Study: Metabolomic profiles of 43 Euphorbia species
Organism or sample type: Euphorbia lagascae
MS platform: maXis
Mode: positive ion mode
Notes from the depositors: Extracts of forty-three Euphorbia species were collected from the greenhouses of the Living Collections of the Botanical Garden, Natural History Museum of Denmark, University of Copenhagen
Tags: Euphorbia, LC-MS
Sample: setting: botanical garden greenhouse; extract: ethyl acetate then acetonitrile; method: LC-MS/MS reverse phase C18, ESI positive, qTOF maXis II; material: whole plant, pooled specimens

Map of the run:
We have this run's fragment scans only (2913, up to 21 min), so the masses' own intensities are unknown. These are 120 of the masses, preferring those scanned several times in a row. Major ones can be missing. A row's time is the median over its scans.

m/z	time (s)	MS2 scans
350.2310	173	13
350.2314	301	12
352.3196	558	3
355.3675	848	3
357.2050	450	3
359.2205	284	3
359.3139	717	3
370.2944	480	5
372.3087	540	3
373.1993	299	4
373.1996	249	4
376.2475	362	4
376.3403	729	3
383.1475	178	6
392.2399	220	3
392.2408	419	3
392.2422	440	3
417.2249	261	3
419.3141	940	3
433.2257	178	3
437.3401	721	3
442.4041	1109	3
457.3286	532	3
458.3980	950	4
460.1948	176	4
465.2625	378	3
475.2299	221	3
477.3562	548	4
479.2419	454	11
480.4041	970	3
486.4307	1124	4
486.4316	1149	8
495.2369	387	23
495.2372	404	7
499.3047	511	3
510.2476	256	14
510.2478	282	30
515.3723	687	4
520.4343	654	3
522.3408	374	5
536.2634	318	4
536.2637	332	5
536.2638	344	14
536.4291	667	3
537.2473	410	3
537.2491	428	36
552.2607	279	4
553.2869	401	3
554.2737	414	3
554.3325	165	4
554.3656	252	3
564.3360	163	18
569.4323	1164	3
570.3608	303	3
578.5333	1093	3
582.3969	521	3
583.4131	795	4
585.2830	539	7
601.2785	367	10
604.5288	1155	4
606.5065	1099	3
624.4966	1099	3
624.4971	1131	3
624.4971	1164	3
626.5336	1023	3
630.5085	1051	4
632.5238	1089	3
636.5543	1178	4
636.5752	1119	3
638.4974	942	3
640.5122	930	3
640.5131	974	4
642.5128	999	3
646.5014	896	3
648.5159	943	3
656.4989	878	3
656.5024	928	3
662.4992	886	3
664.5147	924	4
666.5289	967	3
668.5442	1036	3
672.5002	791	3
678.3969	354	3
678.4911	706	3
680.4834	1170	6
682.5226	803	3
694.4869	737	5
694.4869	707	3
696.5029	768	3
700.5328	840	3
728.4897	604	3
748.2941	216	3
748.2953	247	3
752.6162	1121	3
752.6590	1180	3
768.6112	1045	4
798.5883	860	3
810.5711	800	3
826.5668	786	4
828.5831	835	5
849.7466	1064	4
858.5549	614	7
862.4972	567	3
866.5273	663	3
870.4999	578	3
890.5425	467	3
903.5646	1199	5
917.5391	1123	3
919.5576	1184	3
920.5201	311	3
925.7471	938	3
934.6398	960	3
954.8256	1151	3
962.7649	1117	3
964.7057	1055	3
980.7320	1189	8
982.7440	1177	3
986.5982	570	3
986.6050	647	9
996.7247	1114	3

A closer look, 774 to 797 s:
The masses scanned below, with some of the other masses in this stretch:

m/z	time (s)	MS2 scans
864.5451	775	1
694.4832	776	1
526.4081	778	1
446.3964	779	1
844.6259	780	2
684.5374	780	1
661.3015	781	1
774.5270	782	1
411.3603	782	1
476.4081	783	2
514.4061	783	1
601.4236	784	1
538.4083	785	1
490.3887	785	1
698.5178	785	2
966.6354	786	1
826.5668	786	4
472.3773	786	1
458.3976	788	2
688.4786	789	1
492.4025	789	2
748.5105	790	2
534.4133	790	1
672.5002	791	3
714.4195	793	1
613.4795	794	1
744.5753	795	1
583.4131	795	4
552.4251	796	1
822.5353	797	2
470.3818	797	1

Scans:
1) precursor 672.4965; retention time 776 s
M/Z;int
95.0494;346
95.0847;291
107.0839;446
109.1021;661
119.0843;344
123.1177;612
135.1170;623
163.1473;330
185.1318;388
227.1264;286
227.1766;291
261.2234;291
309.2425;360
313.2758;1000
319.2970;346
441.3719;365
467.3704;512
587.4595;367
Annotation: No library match. Formula: undetermined. By mass alone: 163.1473 C12H19+, 119.0843 C9H11+, 107.0839 C8H11+, 95.0847 C7H11+.

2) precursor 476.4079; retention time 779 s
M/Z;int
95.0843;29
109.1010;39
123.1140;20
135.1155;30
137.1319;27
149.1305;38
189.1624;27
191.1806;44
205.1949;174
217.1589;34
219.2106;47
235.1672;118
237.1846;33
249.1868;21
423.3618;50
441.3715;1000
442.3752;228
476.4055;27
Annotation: C30H54NO3+; most likely C30H50O3 as [M+NH4]+. No structure assigned. Confidence 0.99.

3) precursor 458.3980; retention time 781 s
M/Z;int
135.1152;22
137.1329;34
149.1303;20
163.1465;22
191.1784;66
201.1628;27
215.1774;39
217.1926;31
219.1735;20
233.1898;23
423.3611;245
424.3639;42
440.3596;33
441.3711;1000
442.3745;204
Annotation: C30H52NO2+; most likely C30H48O2 as [M+NH4]+. No structure assigned. Confidence 0.97.

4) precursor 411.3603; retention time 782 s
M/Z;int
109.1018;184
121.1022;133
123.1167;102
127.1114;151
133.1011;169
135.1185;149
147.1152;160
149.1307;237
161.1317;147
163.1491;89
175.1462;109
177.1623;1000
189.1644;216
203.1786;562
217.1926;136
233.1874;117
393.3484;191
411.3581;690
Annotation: Ion formula C29H47O+; adduct and structure open. Confidence 1.00.

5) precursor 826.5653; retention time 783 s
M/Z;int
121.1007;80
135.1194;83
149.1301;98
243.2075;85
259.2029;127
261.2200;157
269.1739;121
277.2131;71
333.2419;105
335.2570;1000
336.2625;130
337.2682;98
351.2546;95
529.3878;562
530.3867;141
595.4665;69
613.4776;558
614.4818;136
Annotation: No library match. Formula: undetermined.

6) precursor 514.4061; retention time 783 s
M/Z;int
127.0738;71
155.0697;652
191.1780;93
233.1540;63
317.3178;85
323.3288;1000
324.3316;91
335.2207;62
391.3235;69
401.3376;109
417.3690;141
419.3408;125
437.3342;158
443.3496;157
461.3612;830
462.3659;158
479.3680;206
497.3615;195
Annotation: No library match. Tentative formulas, best first: C29H56NO6+ 0.26. Losses from the precursor: H2O + NH3 to 479.3680. By mass alone: 155.0697 C8H11O3+.

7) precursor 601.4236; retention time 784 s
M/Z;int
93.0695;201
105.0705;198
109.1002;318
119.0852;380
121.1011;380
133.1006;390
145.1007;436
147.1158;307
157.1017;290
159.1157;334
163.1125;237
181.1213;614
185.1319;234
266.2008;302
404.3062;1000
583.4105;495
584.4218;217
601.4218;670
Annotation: Ion formula C40H57O4+; adduct and structure open. Confidence 1.00. Likely class: Prenol lipids.

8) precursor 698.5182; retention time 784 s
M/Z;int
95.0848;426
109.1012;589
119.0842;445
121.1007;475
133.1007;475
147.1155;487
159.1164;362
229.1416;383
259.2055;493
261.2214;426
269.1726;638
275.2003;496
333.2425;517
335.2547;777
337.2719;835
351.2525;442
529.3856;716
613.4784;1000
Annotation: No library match. Formula: undetermined. By mass alone: 159.1164 C12H15+, 119.0842 C9H11+, 109.1012 C8H13+, 95.0848 C7H11+.

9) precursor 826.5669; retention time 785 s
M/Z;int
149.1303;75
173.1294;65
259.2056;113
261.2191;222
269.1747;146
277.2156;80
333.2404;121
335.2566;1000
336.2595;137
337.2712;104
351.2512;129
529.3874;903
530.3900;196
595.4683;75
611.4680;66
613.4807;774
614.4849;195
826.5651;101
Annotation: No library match. Formula: undetermined.

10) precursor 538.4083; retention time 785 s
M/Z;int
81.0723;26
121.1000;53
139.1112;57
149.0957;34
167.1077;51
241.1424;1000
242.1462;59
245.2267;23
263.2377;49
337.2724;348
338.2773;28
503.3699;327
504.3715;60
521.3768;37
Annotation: Tentative composition C31H56NO6+.

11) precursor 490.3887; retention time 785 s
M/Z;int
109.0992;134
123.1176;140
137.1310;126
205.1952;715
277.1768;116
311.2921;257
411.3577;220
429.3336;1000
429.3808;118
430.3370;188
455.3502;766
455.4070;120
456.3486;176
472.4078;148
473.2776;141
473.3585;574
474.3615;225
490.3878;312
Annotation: C30H52NO4+; most likely C30H48O4 as [M+NH4]+. No structure assigned. A better scan would help confirm this. Confidence 0.84.

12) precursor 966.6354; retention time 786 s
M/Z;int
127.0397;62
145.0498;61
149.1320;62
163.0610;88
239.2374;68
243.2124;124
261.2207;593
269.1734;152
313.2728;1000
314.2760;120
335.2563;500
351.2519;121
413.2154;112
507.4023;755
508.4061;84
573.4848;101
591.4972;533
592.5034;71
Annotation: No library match. Formula: undetermined.

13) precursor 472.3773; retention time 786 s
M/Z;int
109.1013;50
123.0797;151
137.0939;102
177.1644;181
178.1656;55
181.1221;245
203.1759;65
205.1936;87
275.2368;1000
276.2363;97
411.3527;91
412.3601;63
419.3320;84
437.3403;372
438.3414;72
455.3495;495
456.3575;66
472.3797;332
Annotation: Ion formula C30H50NO3+; adduct and structure open. A better scan would help confirm this.

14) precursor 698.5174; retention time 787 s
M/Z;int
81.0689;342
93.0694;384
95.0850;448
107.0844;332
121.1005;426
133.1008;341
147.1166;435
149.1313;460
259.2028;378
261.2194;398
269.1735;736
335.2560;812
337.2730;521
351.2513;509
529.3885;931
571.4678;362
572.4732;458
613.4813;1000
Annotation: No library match. Formula: undetermined. By mass alone: 107.0844 C8H11+, 95.0850 C7H11+, 93.0694 C7H9+, 81.0689 C6H9+.

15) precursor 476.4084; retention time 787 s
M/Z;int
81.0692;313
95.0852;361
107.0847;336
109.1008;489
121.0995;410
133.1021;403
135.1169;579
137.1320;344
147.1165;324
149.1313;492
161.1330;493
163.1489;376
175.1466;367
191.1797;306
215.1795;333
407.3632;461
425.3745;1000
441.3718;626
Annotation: C30H54NO3+; most likely C30H50O3 as [M+NH4]+. No structure assigned. Confidence 0.95.

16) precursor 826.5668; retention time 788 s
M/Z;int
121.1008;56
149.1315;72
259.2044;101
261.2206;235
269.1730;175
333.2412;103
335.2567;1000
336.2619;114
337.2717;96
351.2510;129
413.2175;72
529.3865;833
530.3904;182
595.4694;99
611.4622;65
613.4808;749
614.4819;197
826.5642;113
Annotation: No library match. Formula: undetermined.

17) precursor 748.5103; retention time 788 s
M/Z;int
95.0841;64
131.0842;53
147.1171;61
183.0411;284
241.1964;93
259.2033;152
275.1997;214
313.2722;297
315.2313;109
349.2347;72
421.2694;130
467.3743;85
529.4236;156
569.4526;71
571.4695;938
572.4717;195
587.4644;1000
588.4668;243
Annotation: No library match. Formula: undetermined. By mass alone: 131.0842 C10H11+, 95.0841 C7H11+.

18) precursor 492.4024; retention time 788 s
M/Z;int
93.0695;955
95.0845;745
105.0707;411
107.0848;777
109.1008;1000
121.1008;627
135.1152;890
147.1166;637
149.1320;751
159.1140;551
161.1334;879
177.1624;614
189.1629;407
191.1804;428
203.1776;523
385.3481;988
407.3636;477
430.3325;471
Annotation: Ion formula C30H54NO4+; adduct and structure open. Confidence 0.96.

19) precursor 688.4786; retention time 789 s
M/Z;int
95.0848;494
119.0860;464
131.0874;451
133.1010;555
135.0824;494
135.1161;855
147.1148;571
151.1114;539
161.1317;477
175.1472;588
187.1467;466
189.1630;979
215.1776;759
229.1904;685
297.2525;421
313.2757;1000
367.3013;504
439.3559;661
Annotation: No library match. Formula: undetermined. By mass alone: 151.1114 C10H15O+, 95.0848 C7H11+.

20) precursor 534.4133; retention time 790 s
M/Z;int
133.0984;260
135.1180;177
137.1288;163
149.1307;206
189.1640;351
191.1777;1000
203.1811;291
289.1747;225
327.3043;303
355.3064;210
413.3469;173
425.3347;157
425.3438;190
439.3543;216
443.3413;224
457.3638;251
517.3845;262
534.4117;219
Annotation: Tentative composition C32H56NO5+.

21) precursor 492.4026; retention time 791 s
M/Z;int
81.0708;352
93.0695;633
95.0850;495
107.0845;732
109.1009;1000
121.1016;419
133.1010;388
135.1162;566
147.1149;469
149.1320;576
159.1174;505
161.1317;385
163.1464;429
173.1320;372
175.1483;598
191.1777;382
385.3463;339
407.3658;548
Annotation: C30H54NO4+; most likely C30H50O4 as [M+NH4]+. No structure assigned. Confidence 0.91.

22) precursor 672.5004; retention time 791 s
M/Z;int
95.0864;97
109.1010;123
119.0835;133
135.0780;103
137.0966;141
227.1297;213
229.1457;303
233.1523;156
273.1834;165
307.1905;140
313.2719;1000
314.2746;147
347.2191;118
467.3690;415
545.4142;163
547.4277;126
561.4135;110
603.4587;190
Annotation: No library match. Formula: undetermined. By mass alone: 109.1010 C8H13+.

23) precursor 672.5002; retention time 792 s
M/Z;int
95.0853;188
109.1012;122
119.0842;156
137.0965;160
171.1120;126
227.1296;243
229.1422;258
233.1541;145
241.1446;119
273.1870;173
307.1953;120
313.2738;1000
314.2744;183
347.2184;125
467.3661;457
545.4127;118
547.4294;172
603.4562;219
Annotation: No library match. Formula: undetermined. By mass alone: 119.0842 C9H11+, 109.1012 C8H13+, 95.0853 C7H11+.

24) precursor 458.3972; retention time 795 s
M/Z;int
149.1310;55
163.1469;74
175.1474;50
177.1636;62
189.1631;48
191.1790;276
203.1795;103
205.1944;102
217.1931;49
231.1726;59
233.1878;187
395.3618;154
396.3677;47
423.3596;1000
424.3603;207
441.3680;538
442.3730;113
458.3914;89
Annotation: C30H52NO2+; most likely C30H48O2 as [M+NH4]+. No structure assigned. Confidence 0.97.

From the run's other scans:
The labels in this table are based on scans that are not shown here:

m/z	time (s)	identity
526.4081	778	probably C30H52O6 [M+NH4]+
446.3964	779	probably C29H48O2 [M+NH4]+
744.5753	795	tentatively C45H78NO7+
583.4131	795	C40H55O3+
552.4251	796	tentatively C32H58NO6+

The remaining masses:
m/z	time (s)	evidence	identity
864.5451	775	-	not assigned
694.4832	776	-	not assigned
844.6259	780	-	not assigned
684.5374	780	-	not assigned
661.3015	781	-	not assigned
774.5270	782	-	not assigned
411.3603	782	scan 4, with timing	probably [M+H-H2O]+ of the molecule that gives 446.3964 (C29H48O2)
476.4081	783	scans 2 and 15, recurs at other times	probably C30H50O3 [M+NH4]+ (perhaps background, or a peak's tail)
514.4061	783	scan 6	not assigned
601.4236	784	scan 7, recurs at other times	C40H57O4+ (perhaps background, or a peak's tail)
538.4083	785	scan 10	tentatively C31H56NO6+
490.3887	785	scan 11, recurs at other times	probably C30H48O4 [M+NH4]+ (perhaps background, or a peak's tail)
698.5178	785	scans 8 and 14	not assigned
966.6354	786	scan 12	not assigned
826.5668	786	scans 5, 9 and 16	not assigned
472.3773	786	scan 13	probably C30H50NO3+
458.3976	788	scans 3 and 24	probably C30H48O2 [M+NH4]+
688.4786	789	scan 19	not assigned
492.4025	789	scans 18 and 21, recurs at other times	probably C30H50O4 [M+NH4]+ (perhaps background, or a peak's tail)
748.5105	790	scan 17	not assigned
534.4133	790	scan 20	tentatively C32H56NO5+
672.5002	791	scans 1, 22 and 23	not assigned
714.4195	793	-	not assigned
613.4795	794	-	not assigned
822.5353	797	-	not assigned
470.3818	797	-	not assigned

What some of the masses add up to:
- At 779 s, 2 masses probably come from one molecule, C29H48O2: 446.3964 [M+NH4]+ and 411.3603 [M+H-H2O]+.